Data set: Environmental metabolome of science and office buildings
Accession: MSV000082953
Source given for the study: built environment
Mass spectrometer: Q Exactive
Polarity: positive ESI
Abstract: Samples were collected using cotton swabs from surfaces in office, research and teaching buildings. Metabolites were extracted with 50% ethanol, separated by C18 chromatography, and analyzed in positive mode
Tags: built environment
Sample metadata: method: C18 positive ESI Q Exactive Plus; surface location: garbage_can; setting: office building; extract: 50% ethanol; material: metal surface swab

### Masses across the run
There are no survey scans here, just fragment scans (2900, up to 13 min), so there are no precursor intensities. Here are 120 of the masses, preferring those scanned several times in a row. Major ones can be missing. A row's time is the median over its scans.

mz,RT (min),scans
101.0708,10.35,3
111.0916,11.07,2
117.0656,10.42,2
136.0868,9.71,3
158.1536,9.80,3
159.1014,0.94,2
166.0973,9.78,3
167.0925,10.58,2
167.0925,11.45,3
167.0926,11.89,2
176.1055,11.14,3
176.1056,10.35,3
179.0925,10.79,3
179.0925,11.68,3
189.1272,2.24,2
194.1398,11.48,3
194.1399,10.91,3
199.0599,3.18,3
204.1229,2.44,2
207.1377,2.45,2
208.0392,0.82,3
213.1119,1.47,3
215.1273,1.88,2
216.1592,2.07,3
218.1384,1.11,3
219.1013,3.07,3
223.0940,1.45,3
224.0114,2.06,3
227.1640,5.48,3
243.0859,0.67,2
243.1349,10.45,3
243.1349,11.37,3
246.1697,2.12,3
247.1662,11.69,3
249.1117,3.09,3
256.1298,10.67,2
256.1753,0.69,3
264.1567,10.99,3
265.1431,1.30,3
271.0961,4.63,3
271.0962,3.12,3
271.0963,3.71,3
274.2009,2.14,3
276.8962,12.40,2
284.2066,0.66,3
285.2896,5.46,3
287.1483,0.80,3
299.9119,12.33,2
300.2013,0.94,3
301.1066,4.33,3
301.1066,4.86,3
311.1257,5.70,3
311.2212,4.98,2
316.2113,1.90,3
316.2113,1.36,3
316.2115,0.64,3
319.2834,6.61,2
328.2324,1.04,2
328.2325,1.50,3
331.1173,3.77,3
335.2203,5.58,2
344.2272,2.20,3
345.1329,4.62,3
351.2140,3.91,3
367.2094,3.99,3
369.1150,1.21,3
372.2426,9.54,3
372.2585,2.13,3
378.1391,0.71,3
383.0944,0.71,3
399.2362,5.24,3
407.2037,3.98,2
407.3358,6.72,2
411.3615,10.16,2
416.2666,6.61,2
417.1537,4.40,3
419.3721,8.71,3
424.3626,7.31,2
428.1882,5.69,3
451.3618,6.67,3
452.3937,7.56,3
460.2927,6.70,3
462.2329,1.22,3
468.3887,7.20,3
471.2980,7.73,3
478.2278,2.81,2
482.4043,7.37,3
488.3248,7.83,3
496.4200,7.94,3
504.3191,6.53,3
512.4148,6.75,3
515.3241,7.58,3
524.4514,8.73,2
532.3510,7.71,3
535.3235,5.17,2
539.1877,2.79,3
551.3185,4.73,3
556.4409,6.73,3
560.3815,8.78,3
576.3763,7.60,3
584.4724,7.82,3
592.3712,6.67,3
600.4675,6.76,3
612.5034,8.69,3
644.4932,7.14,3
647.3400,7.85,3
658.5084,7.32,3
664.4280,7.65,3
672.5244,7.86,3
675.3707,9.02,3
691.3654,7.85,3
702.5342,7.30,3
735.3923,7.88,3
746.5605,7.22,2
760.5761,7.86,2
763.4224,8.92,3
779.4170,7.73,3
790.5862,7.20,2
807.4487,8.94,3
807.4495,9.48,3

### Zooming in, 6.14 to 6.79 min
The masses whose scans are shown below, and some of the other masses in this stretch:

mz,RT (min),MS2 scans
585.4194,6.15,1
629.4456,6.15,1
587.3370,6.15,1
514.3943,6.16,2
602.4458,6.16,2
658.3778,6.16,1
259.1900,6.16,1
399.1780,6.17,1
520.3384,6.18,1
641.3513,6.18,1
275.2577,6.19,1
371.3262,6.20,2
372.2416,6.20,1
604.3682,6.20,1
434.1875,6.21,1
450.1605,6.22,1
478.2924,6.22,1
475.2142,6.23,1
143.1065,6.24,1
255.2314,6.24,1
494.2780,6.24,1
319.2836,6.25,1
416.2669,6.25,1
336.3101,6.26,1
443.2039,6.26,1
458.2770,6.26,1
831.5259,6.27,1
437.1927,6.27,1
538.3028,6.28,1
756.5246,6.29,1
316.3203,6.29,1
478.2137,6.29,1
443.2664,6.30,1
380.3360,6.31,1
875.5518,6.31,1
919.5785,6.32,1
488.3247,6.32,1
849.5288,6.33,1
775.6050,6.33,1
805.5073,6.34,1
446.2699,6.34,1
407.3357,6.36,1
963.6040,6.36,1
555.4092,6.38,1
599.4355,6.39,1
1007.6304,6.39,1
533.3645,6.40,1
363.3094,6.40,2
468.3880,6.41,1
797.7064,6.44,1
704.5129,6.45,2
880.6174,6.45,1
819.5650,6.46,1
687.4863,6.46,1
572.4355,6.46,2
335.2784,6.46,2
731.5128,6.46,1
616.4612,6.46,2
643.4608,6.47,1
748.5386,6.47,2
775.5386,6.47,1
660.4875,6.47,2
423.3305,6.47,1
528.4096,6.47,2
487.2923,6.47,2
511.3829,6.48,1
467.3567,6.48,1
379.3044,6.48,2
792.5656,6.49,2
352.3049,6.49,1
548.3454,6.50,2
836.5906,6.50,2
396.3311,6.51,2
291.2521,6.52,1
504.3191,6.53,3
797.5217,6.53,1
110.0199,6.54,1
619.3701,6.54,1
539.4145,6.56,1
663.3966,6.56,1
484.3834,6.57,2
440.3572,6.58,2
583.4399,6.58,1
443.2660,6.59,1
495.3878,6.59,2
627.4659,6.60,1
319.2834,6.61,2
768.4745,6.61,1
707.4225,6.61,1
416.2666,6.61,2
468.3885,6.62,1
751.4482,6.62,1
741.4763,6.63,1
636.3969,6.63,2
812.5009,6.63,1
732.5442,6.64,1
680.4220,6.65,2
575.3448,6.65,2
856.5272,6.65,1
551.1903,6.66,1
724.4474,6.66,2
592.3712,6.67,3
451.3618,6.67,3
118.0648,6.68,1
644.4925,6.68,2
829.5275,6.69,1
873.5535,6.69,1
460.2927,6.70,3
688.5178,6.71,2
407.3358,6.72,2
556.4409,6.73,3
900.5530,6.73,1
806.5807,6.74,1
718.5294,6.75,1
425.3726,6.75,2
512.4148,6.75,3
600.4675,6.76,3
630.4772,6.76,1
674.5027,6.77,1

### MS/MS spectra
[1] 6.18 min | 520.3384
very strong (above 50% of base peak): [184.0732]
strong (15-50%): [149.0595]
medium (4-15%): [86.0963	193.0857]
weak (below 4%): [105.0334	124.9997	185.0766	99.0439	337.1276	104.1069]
Peaks explained: 193.0857 C11H13O3+, 184.0732 C5H15NO4P+, 149.0595 C9H9O2+, 86.0963 C5H12N+. Lipid: LPC 18:2 (C26H50NO7P, [M+H]+).

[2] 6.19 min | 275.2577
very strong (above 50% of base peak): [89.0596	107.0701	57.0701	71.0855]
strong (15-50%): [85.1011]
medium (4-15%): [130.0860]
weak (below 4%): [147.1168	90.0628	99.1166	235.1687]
Assigned product ions: 107.0701 C4H11O3+, 71.0855 C5H11+, 57.0701 C4H9+. Likely 2-(2-dodecoxyethoxy)ethanol, CCCCCCCCCCCCOCCOCCO or a close isomer (C16H34O3, [M+H]+). Confidence 0.76.

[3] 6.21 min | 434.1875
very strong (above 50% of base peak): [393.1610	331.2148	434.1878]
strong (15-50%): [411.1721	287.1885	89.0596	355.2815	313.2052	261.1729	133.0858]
By mass alone: 133.0858 C6H13O3+, 89.0596 C4H9O2+.

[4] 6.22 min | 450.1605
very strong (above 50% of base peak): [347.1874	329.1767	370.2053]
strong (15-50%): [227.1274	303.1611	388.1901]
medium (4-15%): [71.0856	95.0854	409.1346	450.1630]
Best ion formula, uncertain: C18H28NO12+. The call may need more than this one scan. Some main peaks are unassigned, so the spectrum may be mixed.

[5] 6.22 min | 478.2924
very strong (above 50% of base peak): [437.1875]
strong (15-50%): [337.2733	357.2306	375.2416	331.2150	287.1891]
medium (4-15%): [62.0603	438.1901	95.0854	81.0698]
Assigned product ions: 337.2733 C21H37O3+, 62.0603 C2H8NO+. [M+H]+ of LPE 18:2, C23H44NO7P (rule-based lipid annotation). Double-bond position and branching are not determined.

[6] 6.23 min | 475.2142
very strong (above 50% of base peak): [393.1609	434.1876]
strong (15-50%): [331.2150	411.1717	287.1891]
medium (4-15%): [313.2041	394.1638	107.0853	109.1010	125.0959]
By mass alone: 125.0959 C8H13O+, 109.1010 C8H13+, 107.0853 C8H11+.

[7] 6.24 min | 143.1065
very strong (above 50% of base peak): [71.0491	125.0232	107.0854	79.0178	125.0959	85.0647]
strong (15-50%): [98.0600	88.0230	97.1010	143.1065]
Neutral losses: H2O to 125.0959, 2 H2O to 107.0854, CH2O2 to 97.1010. By mass alone: 125.0959 C8H13O+, 98.0600 C5H8NO+, 97.1010 C7H13+, 85.0647 C5H9O+, 71.0491 C4H7O+.

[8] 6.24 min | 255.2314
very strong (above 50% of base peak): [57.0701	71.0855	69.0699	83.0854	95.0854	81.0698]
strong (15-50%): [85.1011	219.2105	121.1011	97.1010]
Assigned ions: 83.0854 C6H11+, 71.0855 C5H11+, 69.0699 C5H9+, 57.0701 C4H9+. Composition C16H31O2+; not identified further. Confidence 1.00.

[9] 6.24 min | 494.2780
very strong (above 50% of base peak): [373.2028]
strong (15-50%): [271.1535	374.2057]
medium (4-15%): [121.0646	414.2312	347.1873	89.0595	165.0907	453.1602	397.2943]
By mass alone: 165.0907 C10H13O2+, 121.0646 C8H9O+, 89.0595 C4H9O2+.

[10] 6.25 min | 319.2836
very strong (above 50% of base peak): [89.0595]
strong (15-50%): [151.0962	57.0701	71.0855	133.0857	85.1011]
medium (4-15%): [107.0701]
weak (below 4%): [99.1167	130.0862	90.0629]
Fragment formulas: 151.0962 C6H15O4+, 107.0701 C4H11O3+, 99.1167 C7H15+, 85.1011 C6H13+, 71.0855 C5H11+, 57.0701 C4H9+. [M+H]+, C18H38O4, O(CCO)CCOCCOCCCCCCCCCCCC, Triethylene Glycol Monododecyl Ether [level 2] The spectrum does not place double bonds or branches.

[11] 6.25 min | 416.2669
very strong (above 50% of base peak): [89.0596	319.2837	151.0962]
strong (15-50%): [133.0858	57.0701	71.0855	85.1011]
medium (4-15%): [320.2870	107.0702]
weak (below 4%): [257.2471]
Assigned product ions: 319.2837 C18H39O4+, 89.0596 C4H9O2+. Likely 2-[2-(2-dodecoxyethoxy)ethoxy]ethyl hydrogen sulfate, CCCCCCCCCCCCOCCOCCOCCOS(=O)(=O)O or a close isomer (C18H38O7S, [M+NH4]+). Confidence 0.70.

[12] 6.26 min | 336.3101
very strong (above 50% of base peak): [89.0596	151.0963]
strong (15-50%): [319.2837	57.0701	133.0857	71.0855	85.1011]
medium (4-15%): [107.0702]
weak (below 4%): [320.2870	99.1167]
Elutes with scan 10, and the two masses fit one molecule, C18H38O4, as [M+H]+ there and [M+NH4]+ here. Fragment formulas: 319.2837 C18H39O4+, 151.0963 C6H15O4+. [M+NH4]+ of C18H38O4: Triethylene Glycol Monododecyl Ether, CCCCCCCCCCCCOCCOCCOCCO, or an isomer much like it. Confidence 0.93. Class: Organooxygen compounds.
Candidates for C18H38O4 [M+NH4]+, with the chance of each: Triethylene Glycol Monododecyl Ether, CCCCCCCCCCCCOCCOCCOCCO 0.35; 2-[2-[2-(10-methylundecoxy)ethoxy]ethoxy]ethanol, CC(C)CCCCCCCCCOCCOCCOCCO 0.06; 2-[2-[2-(3-methylundecoxy)ethoxy]ethoxy]ethanol, CCCCCCCCC(C)CCOCCOCCOCCO 0.05; 2-[2-[2-(9-methylundecoxy)ethoxy]ethoxy]ethanol, CCC(C)CCCCCCCCOCCOCCOCCO 0.04; 2-[2-[2-(5-methylundecoxy)ethoxy]ethoxy]ethanol, CCCCCCC(C)CCCCOCCOCCOCCO 0.03; not listed 0.47

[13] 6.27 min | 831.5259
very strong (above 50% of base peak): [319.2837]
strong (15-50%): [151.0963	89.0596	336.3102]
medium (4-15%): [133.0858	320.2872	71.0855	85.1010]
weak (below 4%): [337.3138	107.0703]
By mass alone: 151.0963 C6H15O4+, 133.0858 C6H13O3+, 89.0596 C4H9O2+, 71.0855 C5H11+.

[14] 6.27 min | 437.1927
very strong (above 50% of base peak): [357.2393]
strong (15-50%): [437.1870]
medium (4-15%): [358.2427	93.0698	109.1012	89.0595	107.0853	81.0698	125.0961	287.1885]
By mass alone: 109.1012 C8H13+, 107.0853 C8H11+, 93.0698 C7H9+, 89.0595 C4H9O2+, 81.0698 C6H9+.

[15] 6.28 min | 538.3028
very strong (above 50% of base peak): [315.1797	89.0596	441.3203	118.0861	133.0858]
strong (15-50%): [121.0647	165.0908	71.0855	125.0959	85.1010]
Assigned ions: 441.3203 C25H45O6+, 315.1797 C16H27O6+, 165.0908 C10H13O2+, 133.0858 C6H13O3+, 121.0647 C8H9O+, 89.0596 C4H9O2+. Composition C25H48NO9S+; not identified further. Confidence 0.99.

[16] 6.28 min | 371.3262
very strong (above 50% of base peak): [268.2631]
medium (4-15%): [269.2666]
Composition C21H43N2O3+; not identified further. Confidence 1.00.

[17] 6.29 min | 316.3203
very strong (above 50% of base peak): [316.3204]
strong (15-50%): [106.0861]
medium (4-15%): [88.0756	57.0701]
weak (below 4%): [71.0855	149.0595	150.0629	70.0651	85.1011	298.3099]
Peaks explained: 106.0861 C4H12NO2+, 88.0756 C4H10NO+, 57.0701 C4H9+. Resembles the [M+H]+ spectrum of 2,2'-(Tetradecylimino)diethanol (CCCCCCCCCCCCCCN(CCO)CCO, m/z 302.3054); the precursor differs by +CH2. Ion C19H42NO2+, neutral C19H41NO2. The link is tentative.

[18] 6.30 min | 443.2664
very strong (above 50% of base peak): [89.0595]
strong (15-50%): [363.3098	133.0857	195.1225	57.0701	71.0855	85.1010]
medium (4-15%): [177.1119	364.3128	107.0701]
Neutral losses: SO3 to 363.3098. Assigned product ions: 363.3098 C20H43O5+, 195.1225 C8H19O5+, 133.0857 C6H13O3+, 89.0595 C4H9O2+. Likely CCCCCCCCCCCCOCCOCCOCCOCCOS(=O)(=O)O or a close isomer (C20H42O8S, [M+H]+). Confidence 0.72. Class: Organic sulfuric acids and derivatives.

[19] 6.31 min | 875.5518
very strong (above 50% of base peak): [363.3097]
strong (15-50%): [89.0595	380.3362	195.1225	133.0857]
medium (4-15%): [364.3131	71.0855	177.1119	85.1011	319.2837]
By mass alone: 133.0857 C6H13O3+, 89.0595 C4H9O2+, 85.1011 C6H13+, 71.0855 C5H11+.

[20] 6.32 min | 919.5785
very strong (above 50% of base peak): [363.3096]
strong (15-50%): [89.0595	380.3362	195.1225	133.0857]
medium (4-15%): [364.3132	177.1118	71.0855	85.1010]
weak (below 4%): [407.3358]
By mass alone: 133.0857 C6H13O3+, 89.0595 C4H9O2+, 85.1010 C6H13+, 71.0855 C5H11+.

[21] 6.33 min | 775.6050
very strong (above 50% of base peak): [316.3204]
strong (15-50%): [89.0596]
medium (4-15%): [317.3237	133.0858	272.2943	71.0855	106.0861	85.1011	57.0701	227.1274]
By mass alone: 133.0858 C6H13O3+, 106.0861 C4H12NO2+, 89.0596 C4H9O2+, 85.1011 C6H13+, 71.0855 C5H11+.

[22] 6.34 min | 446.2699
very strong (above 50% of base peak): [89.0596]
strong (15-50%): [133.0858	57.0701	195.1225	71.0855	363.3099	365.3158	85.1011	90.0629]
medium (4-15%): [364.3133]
By mass alone: 133.0858 C6H13O3+, 89.0596 C4H9O2+, 85.1011 C6H13+, 71.0855 C5H11+, 57.0701 C4H9+.

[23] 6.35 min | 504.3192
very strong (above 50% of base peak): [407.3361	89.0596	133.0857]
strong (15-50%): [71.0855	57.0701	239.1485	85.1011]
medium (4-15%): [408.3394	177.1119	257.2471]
Peaks explained: 407.3361 C22H47O6+, 133.0857 C6H13O3+, 89.0596 C4H9O2+, 71.0855 C5H11+. Likely C12-alkyl-5-ethoxy-sulfate, CCCCCCCCCCCCOCCOCCOCCOCCOCCOS(=O)(=O)O or a close isomer (C22H46O9S, [M+NH4]+). Confidence 0.73. Class: Organic sulfuric acids and derivatives.

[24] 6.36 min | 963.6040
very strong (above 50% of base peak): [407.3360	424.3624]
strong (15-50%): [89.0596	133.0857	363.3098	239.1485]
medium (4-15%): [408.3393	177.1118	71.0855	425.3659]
By mass alone: 133.0857 C6H13O3+, 89.0596 C4H9O2+, 71.0855 C5H11+.

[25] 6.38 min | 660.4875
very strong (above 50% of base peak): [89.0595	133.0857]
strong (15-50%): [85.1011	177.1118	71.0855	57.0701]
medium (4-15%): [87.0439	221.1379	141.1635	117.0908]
Tentatively CCCCCCCCCCOCCOCCOCCOCCOCCOCCOCCOCCOCCOCCOCCO or a related isomer (C32H66O12, [M+NH4]+). Confidence 0.61. Class: Organooxygen compounds.

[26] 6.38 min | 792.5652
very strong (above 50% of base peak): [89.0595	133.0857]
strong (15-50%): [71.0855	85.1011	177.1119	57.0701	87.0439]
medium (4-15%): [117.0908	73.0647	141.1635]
Likely CCCCCCCCCCOCCOCCOCCOCCOCCOCCOCCOCCOCCOCCOCCOCCOCCOCCO or a close isomer (C38H78O15, [M+NH4]+). Confidence 0.71.

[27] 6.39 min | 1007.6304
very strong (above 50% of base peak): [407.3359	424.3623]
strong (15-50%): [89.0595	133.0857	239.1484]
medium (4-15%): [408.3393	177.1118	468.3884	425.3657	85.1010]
By mass alone: 133.0857 C6H13O3+, 89.0595 C4H9O2+, 85.1010 C6H13+.

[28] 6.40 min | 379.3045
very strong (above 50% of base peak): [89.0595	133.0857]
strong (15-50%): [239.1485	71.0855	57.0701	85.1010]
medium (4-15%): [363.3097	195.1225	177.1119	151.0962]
Composition C20H43O6+; not identified further. Confidence 1.00. Class: Organooxygen compounds.

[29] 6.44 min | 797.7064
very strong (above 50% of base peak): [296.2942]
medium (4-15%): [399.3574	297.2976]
Assigned ions: 399.3574 C23H47N2O3+, 296.2942 C19H38NO+. Composition C46H93N4O6+; not identified further. Confidence 0.93. Class: Carboxylic acids and derivatives.

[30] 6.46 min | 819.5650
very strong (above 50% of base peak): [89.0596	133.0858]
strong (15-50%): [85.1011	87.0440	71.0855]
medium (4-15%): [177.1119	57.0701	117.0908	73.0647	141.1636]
Assigned ions: 133.0858 C6H13O3+, 89.0596 C4H9O2+. Best ion formula, uncertain: C40H83O16+. Confidence 0.84. Class: Organooxygen compounds.

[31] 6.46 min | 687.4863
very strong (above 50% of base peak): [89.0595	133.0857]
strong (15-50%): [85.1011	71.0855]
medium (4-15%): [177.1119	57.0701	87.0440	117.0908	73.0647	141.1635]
Assigned ions: 133.0857 C6H13O3+, 89.0595 C4H9O2+, 85.1011 C6H13+, 71.0855 C5H11+. Composition C34H71O13+; not identified further. Confidence 0.96. Class: Organooxygen compounds.

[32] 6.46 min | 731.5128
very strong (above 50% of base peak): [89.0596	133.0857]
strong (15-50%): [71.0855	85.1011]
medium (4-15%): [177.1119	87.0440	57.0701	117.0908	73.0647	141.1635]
Assigned product ions: 177.1119 C8H17O4+, 133.0857 C6H13O3+, 89.0596 C4H9O2+, 87.0440 C4H7O2+, 85.1011 C6H13+, 71.0855 C5H11+. Composition C36H75O14+; not identified further. Confidence 0.95. Class: Organooxygen compounds.

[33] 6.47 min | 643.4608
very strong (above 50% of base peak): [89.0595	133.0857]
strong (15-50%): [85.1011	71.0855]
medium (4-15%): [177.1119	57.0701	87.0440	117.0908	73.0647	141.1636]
Comes out with scan 25, and together they fit one molecule, C32H66O12, as [M+NH4]+ there and [M+H]+ here. The ion is then C32H67O12+.

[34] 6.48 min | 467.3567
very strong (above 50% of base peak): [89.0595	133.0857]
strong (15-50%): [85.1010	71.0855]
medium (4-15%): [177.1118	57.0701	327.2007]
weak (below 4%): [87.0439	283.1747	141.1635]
Assigned ions: 133.0857 C6H13O3+, 89.0595 C4H9O2+. Ion C24H51O8+, likely [M+H]+ of C24H50O8; structure open. Confidence 0.98.
Candidates for C24H50O8 [M+H]+, with the chance of each: CCCCCCCCCCOCCOCCOCCOCCOCCOCCOCCO 0.47; not listed 0.53

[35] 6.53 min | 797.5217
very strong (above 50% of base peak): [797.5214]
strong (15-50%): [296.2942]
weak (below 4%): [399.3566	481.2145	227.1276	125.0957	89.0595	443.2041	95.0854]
Comes out with scan 26, and together they fit one molecule, C38H78O15, as [M+NH4]+ there and [M+Na]+ here. So this ion is probably C38H78NaO15+.

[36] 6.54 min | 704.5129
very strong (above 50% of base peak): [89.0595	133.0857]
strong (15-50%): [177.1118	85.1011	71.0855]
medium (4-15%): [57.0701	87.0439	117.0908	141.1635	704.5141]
Assigned product ions: 133.0857 C6H13O3+, 89.0595 C4H9O2+. Tentatively CCCCCCCCCCOCCOCCOCCOCCOCCOCCOCCOCCOCCOCCOCCOCCO or a related isomer (C34H70O13, [M+NH4]+). Confidence 0.53. Class: Organooxygen compounds.

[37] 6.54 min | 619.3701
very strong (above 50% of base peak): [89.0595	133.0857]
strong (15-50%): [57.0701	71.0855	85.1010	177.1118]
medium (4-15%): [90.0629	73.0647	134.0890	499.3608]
Assigned product ions: 133.0857 C6H13O3+, 89.0595 C4H9O2+, 57.0701 C4H9+. Tentatively CCCCCCCCCCCCOCCOCCOCCOCCOCCOCCOCCOCCOS(=O)(=O)O or a related isomer (C28H58O12S, [M+H]+). Confidence 0.59. Class: Organic sulfuric acids and derivatives.

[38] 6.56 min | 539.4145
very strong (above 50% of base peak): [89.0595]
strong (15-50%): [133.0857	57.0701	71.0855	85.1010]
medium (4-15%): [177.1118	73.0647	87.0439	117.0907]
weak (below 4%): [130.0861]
Assigned product ions: 133.0857 C6H13O3+, 89.0595 C4H9O2+, 57.0701 C4H9+. Likely Octaethylene glycol monododecyl ether, CCCCCCCCCCCCOCCOCCOCCOCCOCCOCCOCCOCCO or a close isomer (C28H58O9, [M+H]+). Confidence 0.71.

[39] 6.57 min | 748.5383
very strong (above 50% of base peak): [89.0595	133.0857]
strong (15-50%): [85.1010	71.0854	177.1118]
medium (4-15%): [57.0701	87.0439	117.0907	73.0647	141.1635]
Fragment formulas: 177.1118 C8H17O4+, 133.0857 C6H13O3+, 89.0595 C4H9O2+, 85.1010 C6H13+, 71.0854 C5H11+, 57.0701 C4H9+. Tentatively CCCCCCCCCCOCCOCCOCCOCCOCCOCCOCCOCCOCCOCCOCCOCCOCCO or a related isomer (C36H74O14, [M+NH4]+). Confidence 0.60. Class: Organooxygen compounds.

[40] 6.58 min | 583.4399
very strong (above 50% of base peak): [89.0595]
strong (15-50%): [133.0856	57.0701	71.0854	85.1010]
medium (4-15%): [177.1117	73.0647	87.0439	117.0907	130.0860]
Assigned product ions: 177.1117 C8H17O4+, 133.0856 C6H13O3+, 89.0595 C4H9O2+, 85.1010 C6H13+, 71.0854 C5H11+, 57.0701 C4H9+. Likely Polidocanol, CCCCCCCCCCCCOCCOCCOCCOCCOCCOCCOCCOCCOCCO or a close isomer (C30H62O10, [M+H]+). Confidence 0.86.

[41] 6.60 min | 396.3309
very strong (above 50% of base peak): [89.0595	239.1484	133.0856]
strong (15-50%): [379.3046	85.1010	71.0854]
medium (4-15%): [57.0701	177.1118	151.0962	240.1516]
Neutral losses: NH3 to 379.3046. Fragments: 239.1484 C10H23O6+, 89.0595 C4H9O2+. Tentatively 2-[2-[2-[2-(2-decoxyethoxy)ethoxy]ethoxy]ethoxy]ethanol, CCCCCCCCCCOCCOCCOCCOCCOCCO or a related isomer (C20H42O6, [M+NH4]+). Confidence 0.56. Class: Organooxygen compounds.

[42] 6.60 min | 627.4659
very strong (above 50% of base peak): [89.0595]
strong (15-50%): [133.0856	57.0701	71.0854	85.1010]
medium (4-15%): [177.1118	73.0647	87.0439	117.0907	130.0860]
Assigned product ions: 177.1118 C8H17O4+, 133.0856 C6H13O3+, 89.0595 C4H9O2+, 85.1010 C6H13+, 71.0854 C5H11+, 57.0701 C4H9+. Tentatively CCCCCCCCCCCCOCCOCCOCCOCCOCCOCCOCCOCCOCCOCCO or a related isomer (C32H66O11, [M+H]+). Confidence 0.50. Class: Organooxygen compounds.

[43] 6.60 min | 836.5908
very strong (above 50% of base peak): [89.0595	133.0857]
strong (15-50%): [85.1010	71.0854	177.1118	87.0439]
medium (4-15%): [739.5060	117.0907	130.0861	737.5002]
Assigned ions: 133.0857 C6H13O3+, 89.0595 C4H9O2+. Tentatively CCCCCCCCCCOCCOCCOCCOCCOCCOCCOCCOCCOCCOCCOCCOCCOCCOCCOCCO or a related isomer (C40H82O16, [M+NH4]+). Confidence 0.52. Class: Organooxygen compounds.
Candidates for C40H82O16 [M+NH4]+, with the chance of each: CCCCCCCCCCOCCOCCOCCOCCOCCOCCOCCOCCOCCOCCOCCOCCOCCOCCOCCO 0.43; not listed 0.57

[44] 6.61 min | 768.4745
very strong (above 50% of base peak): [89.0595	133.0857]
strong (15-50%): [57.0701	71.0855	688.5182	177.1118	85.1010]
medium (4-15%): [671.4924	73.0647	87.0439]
Neutral losses: SO3 to 688.5182. Assigned ions: 133.0857 C6H13O3+, 89.0595 C4H9O2+, 57.0701 C4H9+. Best ion formula, uncertain: C34H74NO15S+. Confidence 0.58.
Candidates for C34H70O15S [M+NH4]+, with the chance of each: CCCCCCCCCCCCOCCOCCOCCOCCOCCOCCOCCOCCOCCOCCOCCOS(=O)(=O)O 0.49; not listed 0.51

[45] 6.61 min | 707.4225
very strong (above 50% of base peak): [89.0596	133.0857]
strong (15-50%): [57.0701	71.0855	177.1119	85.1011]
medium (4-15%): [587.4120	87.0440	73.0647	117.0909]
Fragment formulas: 133.0857 C6H13O3+, 89.0596 C4H9O2+. Tentatively CCCCCCCCCCCCOCCOCCOCCOCCOCCOCCOCCOCCOCCOCCOS(=O)(=O)O or a related isomer (C32H66O14S, [M+H]+). Confidence 0.63.

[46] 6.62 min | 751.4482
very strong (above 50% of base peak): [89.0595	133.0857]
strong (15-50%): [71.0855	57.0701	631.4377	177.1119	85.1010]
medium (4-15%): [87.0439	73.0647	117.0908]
Fragment formulas: 133.0857 C6H13O3+, 89.0595 C4H9O2+, 71.0855 C5H11+. Tentatively CCCCCCCCCCCCOCCOCCOCCOCCOCCOCCOCCOCCOCCOCCOCCOS(=O)(=O)O or a related isomer (C34H70O15S, [M+H]+). Confidence 0.51.
Candidates for C34H70O15S [M+H]+, with the chance of each: CCCCCCCCCCCCOCCOCCOCCOCCOCCOCCOCCOCCOCCOCCOCCOS(=O)(=O)O 0.38; not listed 0.62

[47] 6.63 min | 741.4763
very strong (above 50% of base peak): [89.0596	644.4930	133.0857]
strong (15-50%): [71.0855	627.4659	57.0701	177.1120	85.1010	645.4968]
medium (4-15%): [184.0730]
Best ion formula, uncertain: C32H73N2O14S+. This ion alone may not settle the call. Confidence 0.82.

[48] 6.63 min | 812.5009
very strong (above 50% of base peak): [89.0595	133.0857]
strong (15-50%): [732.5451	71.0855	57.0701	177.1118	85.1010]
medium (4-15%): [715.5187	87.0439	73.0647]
Neutral losses: SO3 to 732.5451. Fragment formulas: 133.0857 C6H13O3+, 89.0595 C4H9O2+, 71.0855 C5H11+. Tentatively CCCCCCCCCCCCOCCOCCOCCOCCOCCOCCOCCOCCOCCOCCOCCOCCOS(=O)(=O)O or a related isomer (C36H74O16S, [M+NH4]+). Confidence 0.51.

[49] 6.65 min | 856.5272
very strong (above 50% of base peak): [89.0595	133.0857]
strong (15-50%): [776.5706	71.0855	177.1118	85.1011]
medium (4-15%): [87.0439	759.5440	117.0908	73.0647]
Neutral losses: SO3 to 776.5706. Fragment formulas: 133.0857 C6H13O3+, 89.0595 C4H9O2+, 71.0855 C5H11+. Tentatively CCCCCCCCCCCCOCCOCCOCCOCCOCCOCCOCCOCCOCCOCCOCCOCCOCCOS(=O)(=O)O or a related isomer (C38H78O17S, [M+NH4]+). Confidence 0.52.

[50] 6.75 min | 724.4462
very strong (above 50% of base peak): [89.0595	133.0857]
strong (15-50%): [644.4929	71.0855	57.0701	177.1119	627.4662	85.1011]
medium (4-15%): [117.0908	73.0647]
Comes out with scan 45, and together they fit one molecule, C32H66O14S, as [M+H]+ there and [M+NH4]+ here. Without that clue: By mass alone: 133.0857 C6H13O3+, 89.0595 C4H9O2+, 85.1011 C6H13+, 71.0855 C5H11+, 57.0701 C4H9+.

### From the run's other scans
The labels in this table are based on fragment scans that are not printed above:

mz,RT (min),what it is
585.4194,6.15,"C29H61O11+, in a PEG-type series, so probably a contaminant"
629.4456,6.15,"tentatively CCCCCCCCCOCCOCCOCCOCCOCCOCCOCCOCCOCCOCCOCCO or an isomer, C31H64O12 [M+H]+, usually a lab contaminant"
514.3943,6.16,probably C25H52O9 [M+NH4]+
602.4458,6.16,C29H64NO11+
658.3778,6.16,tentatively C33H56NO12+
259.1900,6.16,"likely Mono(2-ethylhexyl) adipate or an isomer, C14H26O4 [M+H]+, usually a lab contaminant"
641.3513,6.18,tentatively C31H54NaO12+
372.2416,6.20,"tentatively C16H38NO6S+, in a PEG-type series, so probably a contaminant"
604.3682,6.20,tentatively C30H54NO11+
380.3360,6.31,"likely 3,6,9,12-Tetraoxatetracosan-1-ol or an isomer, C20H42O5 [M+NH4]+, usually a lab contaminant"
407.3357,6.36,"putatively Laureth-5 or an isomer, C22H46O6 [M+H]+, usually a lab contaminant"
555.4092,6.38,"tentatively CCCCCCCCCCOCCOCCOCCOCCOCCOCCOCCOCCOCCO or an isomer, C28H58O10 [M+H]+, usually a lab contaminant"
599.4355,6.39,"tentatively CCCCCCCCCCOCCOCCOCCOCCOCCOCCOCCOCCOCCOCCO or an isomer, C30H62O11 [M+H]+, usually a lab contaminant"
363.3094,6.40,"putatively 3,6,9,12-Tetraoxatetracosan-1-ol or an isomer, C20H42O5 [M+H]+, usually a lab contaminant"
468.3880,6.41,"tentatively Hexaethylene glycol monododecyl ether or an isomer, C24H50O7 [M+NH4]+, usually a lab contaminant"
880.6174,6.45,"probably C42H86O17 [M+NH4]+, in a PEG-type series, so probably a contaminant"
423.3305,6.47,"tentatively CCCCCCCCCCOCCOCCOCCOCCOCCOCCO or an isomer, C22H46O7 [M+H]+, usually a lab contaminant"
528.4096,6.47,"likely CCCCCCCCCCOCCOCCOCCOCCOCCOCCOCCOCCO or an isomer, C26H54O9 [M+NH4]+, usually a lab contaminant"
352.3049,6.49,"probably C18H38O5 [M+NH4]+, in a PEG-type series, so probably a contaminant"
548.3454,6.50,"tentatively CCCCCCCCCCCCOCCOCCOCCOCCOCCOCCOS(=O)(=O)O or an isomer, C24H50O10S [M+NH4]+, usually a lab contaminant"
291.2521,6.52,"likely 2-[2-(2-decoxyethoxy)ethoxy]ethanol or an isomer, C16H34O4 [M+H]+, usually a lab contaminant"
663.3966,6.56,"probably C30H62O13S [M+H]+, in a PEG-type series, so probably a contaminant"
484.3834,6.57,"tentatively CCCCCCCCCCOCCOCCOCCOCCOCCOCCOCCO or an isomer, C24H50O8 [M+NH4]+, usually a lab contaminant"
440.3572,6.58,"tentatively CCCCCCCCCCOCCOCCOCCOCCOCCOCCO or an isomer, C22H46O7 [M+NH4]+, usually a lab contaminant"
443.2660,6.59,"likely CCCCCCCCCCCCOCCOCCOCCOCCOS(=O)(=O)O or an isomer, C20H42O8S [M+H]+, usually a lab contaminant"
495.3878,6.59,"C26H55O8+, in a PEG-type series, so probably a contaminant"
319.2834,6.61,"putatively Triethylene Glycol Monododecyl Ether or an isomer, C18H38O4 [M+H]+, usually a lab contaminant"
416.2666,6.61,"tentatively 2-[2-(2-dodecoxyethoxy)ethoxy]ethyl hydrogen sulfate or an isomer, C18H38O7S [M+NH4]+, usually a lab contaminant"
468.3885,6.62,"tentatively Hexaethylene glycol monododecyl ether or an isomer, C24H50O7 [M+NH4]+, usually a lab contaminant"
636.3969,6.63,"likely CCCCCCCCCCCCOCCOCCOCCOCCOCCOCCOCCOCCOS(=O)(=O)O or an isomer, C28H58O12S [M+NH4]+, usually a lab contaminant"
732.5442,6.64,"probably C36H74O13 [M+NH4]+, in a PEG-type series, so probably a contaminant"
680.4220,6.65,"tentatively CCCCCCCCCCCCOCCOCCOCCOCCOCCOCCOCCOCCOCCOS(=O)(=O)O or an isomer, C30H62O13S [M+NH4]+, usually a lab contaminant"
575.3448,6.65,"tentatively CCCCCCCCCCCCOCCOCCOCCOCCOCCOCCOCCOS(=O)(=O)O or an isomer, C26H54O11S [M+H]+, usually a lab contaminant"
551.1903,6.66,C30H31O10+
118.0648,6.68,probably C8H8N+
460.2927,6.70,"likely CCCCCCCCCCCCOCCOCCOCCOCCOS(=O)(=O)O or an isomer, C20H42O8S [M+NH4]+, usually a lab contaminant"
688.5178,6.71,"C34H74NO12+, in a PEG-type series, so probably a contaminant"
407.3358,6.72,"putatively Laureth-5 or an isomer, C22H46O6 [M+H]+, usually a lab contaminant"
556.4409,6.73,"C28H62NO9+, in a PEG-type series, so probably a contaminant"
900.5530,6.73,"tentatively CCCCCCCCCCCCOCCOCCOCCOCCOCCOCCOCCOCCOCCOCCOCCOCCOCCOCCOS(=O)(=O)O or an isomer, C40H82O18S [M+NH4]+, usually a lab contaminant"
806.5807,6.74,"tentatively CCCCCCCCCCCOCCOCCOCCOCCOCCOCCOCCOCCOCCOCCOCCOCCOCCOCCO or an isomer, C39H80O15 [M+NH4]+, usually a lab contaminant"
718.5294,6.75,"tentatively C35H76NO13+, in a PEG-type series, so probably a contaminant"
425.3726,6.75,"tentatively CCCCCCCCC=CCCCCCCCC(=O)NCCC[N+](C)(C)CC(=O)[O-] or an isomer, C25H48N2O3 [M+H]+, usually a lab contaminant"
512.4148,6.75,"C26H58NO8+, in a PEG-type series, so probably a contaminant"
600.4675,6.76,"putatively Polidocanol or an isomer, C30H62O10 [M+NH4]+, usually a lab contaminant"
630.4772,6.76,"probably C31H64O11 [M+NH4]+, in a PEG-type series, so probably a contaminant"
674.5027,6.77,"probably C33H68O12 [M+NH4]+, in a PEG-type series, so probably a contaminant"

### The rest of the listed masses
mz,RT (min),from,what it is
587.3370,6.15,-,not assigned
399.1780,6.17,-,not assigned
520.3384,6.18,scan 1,"LPC 18:2, C26H50NO7P [M+H]+"
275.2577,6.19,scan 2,"likely 2-(2-dodecoxyethoxy)ethanol or an isomer, C16H34O3 [M+H]+, usually a lab contaminant"
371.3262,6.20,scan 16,C21H43N2O3+
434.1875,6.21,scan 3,not assigned
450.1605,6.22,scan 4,tentatively C18H28NO12+ (the spectrum may be mixed)
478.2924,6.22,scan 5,"LPE 18:2, C23H44NO7P [M+H]+"
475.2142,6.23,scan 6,not assigned
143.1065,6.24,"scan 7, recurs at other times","not assigned (perhaps background, or a peak's tail)"
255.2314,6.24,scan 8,C16H31O2+
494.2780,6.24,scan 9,not assigned
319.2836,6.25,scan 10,"putatively Triethylene Glycol Monododecyl Ether or an isomer, C18H38O4 [M+H]+, usually a lab contaminant"
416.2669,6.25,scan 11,"likely 2-[2-(2-dodecoxyethoxy)ethoxy]ethyl hydrogen sulfate or an isomer, C18H38O7S [M+NH4]+, usually a lab contaminant"
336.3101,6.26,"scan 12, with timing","probably [M+NH4]+ of the molecule that gives 319.2836 (putatively Triethylene Glycol Monododecyl Ether or an isomer), usually a lab contaminant"
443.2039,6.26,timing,"probably [M+2Na-H]+ of the molecule that gives 416.2669 (C18H38O7S), usually a lab contaminant"
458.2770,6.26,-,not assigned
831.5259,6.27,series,"probably a PEG-type polymer or detergent, one of a series 44.026 Da apart in neutral mass"
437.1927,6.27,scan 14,not assigned
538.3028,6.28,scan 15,C25H48NO9S+
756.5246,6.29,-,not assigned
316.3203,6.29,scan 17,probably C19H41NO2 [M+H]+
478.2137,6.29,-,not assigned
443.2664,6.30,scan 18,"likely CCCCCCCCCCCCOCCOCCOCCOCCOS(=O)(=O)O or an isomer, C20H42O8S [M+H]+, usually a lab contaminant"
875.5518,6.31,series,"probably a PEG-type polymer or detergent, one of a series 44.026 Da apart in neutral mass"
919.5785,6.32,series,"probably a PEG-type polymer or detergent, one of a series 44.026 Da apart in neutral mass"
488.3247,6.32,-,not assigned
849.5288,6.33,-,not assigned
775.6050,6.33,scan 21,not assigned
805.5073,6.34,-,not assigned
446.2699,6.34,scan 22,not assigned
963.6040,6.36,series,"probably a PEG-type polymer or detergent, one of a series 44.026 Da apart in neutral mass"
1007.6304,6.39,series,"probably a PEG-type polymer or detergent, one of a series 44.026 Da apart in neutral mass"
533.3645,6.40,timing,"probably [M+Na]+ of the molecule that gives 528.4096 (likely CCCCCCCCCCOCCOCCOCCOCCOCCOCCOCCOCCO or an isomer), usually a lab contaminant"
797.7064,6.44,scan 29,C46H93N4O6+
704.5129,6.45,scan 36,"tentatively CCCCCCCCCCOCCOCCOCCOCCOCCOCCOCCOCCOCCOCCOCCOCCO or an isomer, C34H70O13 [M+NH4]+, usually a lab contaminant"
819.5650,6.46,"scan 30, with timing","probably [M+H]+ of the molecule that gives 836.5906 (C40H82O16), usually a lab contaminant"
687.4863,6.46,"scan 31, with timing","probably [M+H]+ of the molecule that gives 704.5129 (C34H70O13), usually a lab contaminant"
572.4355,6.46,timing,"probably [M+NH4]+ of the molecule that gives 555.4092 (tentatively CCCCCCCCCCOCCOCCOCCOCCOCCOCCOCCOCCOCCO or an isomer), usually a lab contaminant"
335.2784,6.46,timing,"probably [M+H]+ of the molecule that gives 352.3049 (C18H38O5), in a PEG-type series, so probably a contaminant"
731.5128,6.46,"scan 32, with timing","probably [M+H]+ of the molecule that gives 748.5386 (C36H74O14), usually a lab contaminant"
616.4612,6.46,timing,"probably [M+NH4]+ of the molecule that gives 599.4355 (tentatively CCCCCCCCCCOCCOCCOCCOCCOCCOCCOCCOCCOCCOCCO or an isomer), usually a lab contaminant"
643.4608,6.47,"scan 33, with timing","probably [M+H]+ of the molecule that gives 660.4875 (tentatively CCCCCCCCCCOCCOCCOCCOCCOCCOCCOCCOCCOCCOCCOCCO or an isomer), usually a lab contaminant"
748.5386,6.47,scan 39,"tentatively CCCCCCCCCCOCCOCCOCCOCCOCCOCCOCCOCCOCCOCCOCCOCCOCCO or an isomer, C36H74O14 [M+NH4]+, usually a lab contaminant"
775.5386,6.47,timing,"probably [M+H]+ of the molecule that gives 792.5656 (C38H78O15), usually a lab contaminant"
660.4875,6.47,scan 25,"tentatively CCCCCCCCCCOCCOCCOCCOCCOCCOCCOCCOCCOCCOCCOCCO or an isomer, C32H66O12 [M+NH4]+, usually a lab contaminant"
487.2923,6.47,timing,"probably [M+H]+ of the molecule that gives 504.3191 (likely C12-alkyl-5-ethoxy-sulfate or an isomer), usually a lab contaminant"
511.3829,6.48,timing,"probably [M+H]+ of the molecule that gives 528.4096 (likely CCCCCCCCCCOCCOCCOCCOCCOCCOCCOCCOCCO or an isomer), usually a lab contaminant"
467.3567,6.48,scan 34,"probably C24H50O8 [M+H]+, in a PEG-type series, so probably a contaminant"
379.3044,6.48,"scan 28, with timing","probably [M+H]+ of the molecule that gives 396.3311 (C20H42O6), usually a lab contaminant"
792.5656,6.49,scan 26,"likely CCCCCCCCCCOCCOCCOCCOCCOCCOCCOCCOCCOCCOCCOCCOCCOCCOCCO or an isomer, C38H78O15 [M+NH4]+, usually a lab contaminant"
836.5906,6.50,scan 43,"tentatively CCCCCCCCCCOCCOCCOCCOCCOCCOCCOCCOCCOCCOCCOCCOCCOCCOCCOCCO or an isomer, C40H82O16 [M+NH4]+, usually a lab contaminant"
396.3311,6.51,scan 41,"tentatively 2-[2-[2-[2-(2-decoxyethoxy)ethoxy]ethoxy]ethoxy]ethanol or an isomer, C20H42O6 [M+NH4]+, usually a lab contaminant"
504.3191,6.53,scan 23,"likely C12-alkyl-5-ethoxy-sulfate or an isomer, C22H46O9S [M+NH4]+, usually a lab contaminant"
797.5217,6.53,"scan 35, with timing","probably [M+Na]+ of the molecule that gives 792.5656 (C38H78O15), usually a lab contaminant"
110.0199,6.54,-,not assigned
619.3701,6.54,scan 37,"tentatively CCCCCCCCCCCCOCCOCCOCCOCCOCCOCCOCCOCCOS(=O)(=O)O or an isomer, C28H58O12S [M+H]+, usually a lab contaminant"
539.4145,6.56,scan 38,"likely Octaethylene glycol monododecyl ether or an isomer, C28H58O9 [M+H]+, usually a lab contaminant"
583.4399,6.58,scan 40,"likely Polidocanol or an isomer, C30H62O10 [M+H]+, usually a lab contaminant"
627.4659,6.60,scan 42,"tentatively CCCCCCCCCCCCOCCOCCOCCOCCOCCOCCOCCOCCOCCOCCO or an isomer, C32H66O11 [M+H]+, usually a lab contaminant"
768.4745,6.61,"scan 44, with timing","probably [M+NH4]+ of the molecule that gives 751.4482 (C34H70O15S), usually a lab contaminant"
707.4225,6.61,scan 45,"tentatively CCCCCCCCCCCCOCCOCCOCCOCCOCCOCCOCCOCCOCCOCCOS(=O)(=O)O or an isomer, C32H66O14S [M+H]+, usually a lab contaminant"
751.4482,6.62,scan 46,"tentatively CCCCCCCCCCCCOCCOCCOCCOCCOCCOCCOCCOCCOCCOCCOCCOS(=O)(=O)O or an isomer, C34H70O15S [M+H]+, usually a lab contaminant"
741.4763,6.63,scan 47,tentatively C32H73N2O14S+
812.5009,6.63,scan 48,"tentatively CCCCCCCCCCCCOCCOCCOCCOCCOCCOCCOCCOCCOCCOCCOCCOCCOS(=O)(=O)O or an isomer, C36H74O16S [M+NH4]+, usually a lab contaminant"
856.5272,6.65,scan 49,"tentatively CCCCCCCCCCCCOCCOCCOCCOCCOCCOCCOCCOCCOCCOCCOCCOCCOCCOS(=O)(=O)O or an isomer, C38H78O17S [M+NH4]+, usually a lab contaminant"
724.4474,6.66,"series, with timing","probably [M+NH4]+ of the molecule that gives 707.4225 (C32H66O14S), usually a lab contaminant"
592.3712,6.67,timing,"probably [M+NH4]+ of the molecule that gives 575.3448 (tentatively CCCCCCCCCCCCOCCOCCOCCOCCOCCOCCOCCOS(=O)(=O)O or an isomer), usually a lab contaminant"
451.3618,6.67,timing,"probably [M+H]+ of the molecule that gives 468.3885 (tentatively Hexaethylene glycol monododecyl ether or an isomer), usually a lab contaminant"
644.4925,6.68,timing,"probably [M+NH4]+ of the molecule that gives 627.4659 (tentatively CCCCCCCCCCCCOCCOCCOCCOCCOCCOCCOCCOCCOCCOCCO or an isomer), usually a lab contaminant"
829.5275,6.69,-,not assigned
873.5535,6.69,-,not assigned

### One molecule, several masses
- At 6.25 min, 2 masses probably come from one molecule, putatively Triethylene Glycol Monododecyl Ether or an isomer (C18H38O4), usually a lab contaminant: 319.2836 [M+H]+ and 336.3101 [M+NH4]+.
- At 6.25 min, 2 masses probably come from one molecule, likely 2-[2-(2-dodecoxyethoxy)ethoxy]ethyl hydrogen sulfate or an isomer (C18H38O7S), usually a lab contaminant: 416.2669 [M+NH4]+ and 443.2039 [M+2Na-H]+.
- At 6.38 min, 2 masses probably come from one molecule, tentatively CCCCCCCCCCOCCOCCOCCOCCOCCOCCOCCOCCOCCO or an isomer (C28H58O10), usually a lab contaminant: 555.4092 [M+H]+ and 572.4355 [M+NH4]+.
- At 6.39 min, 2 masses probably come from one molecule, tentatively CCCCCCCCCCOCCOCCOCCOCCOCCOCCOCCOCCOCCOCCO or an isomer (C30H62O11), usually a lab contaminant: 599.4355 [M+H]+ and 616.4612 [M+NH4]+.
- At 6.45 min, 2 masses probably come from one molecule, tentatively CCCCCCCCCCOCCOCCOCCOCCOCCOCCOCCOCCOCCOCCOCCOCCO or an isomer (C34H70O13), usually a lab contaminant: 704.5129 [M+NH4]+ and 687.4863 [M+H]+.
- At 6.47 min, 2 masses probably come from one molecule, tentatively CCCCCCCCCCOCCOCCOCCOCCOCCOCCOCCOCCOCCOCCOCCOCCOCCO or an isomer (C36H74O14), usually a lab contaminant: 748.5386 [M+NH4]+ and 731.5128 [M+H]+.
- At 6.47 min, 2 masses probably come from one molecule, tentatively CCCCCCCCCCOCCOCCOCCOCCOCCOCCOCCOCCOCCOCCOCCO or an isomer (C32H66O12), usually a lab contaminant: 660.4875 [M+NH4]+ and 643.4608 [M+H]+.
- At 6.47 min, 3 masses probably come from one molecule, likely CCCCCCCCCCOCCOCCOCCOCCOCCOCCOCCOCCO or an isomer (C26H54O9), usually a lab contaminant: 528.4096 [M+NH4]+, 511.3829 [M+H]+ and 533.3645 [M+Na]+.
- At 6.49 min, 3 masses probably come from one molecule, likely CCCCCCCCCCOCCOCCOCCOCCOCCOCCOCCOCCOCCOCCOCCOCCOCCOCCO or an isomer (C38H78O15), usually a lab contaminant: 792.5656 [M+NH4]+, 775.5386 [M+H]+ and 797.5217 [M+Na]+.
- At 6.49 min, 2 masses probably come from one molecule, C18H38O5, in a PEG-type series, so probably a contaminant: 352.3049 [M+NH4]+ and 335.2784 [M+H]+.
- At 6.50 min, 2 masses probably come from one molecule, tentatively CCCCCCCCCCOCCOCCOCCOCCOCCOCCOCCOCCOCCOCCOCCOCCOCCOCCOCCO or an isomer (C40H82O16), usually a lab contaminant: 836.5906 [M+NH4]+ and 819.5650 [M+H]+.
- At 6.51 min, 2 masses probably come from one molecule, tentatively 2-[2-[2-[2-(2-decoxyethoxy)ethoxy]ethoxy]ethoxy]ethanol or an isomer (C20H42O6), usually a lab contaminant: 396.3311 [M+NH4]+ and 379.3044 [M+H]+.
- At 6.53 min, 2 masses probably come from one molecule, likely C12-alkyl-5-ethoxy-sulfate or an isomer (C22H46O9S), usually a lab contaminant: 504.3191 [M+NH4]+ and 487.2923 [M+H]+.
- At 6.60 min, 2 masses probably come from one molecule, tentatively CCCCCCCCCCCCOCCOCCOCCOCCOCCOCCOCCOCCOCCOCCO or an isomer (C32H66O11), usually a lab contaminant: 627.4659 [M+H]+ and 644.4925 [M+NH4]+.
- At 6.61 min, 2 masses probably come from one molecule, tentatively CCCCCCCCCCCCOCCOCCOCCOCCOCCOCCOCCOCCOCCOCCOS(=O)(=O)O or an isomer (C32H66O14S), usually a lab contaminant: 707.4225 [M+H]+ and 724.4474 [M+NH4]+.
- At 6.62 min, 2 masses probably come from one molecule, tentatively Hexaethylene glycol monododecyl ether or an isomer (C24H50O7), usually a lab contaminant: 468.3885 [M+NH4]+ and 451.3618 [M+H]+.
- At 6.62 min, 2 masses probably come from one molecule, tentatively CCCCCCCCCCCCOCCOCCOCCOCCOCCOCCOCCOCCOCCOCCOCCOS(=O)(=O)O or an isomer (C34H70O15S), usually a lab contaminant: 751.4482 [M+H]+ and 768.4745 [M+NH4]+.
- At 6.65 min, 2 masses probably come from one molecule, tentatively CCCCCCCCCCCCOCCOCCOCCOCCOCCOCCOCCOS(=O)(=O)O or an isomer (C26H54O11S), usually a lab contaminant: 575.3448 [M+H]+ and 592.3712 [M+NH4]+.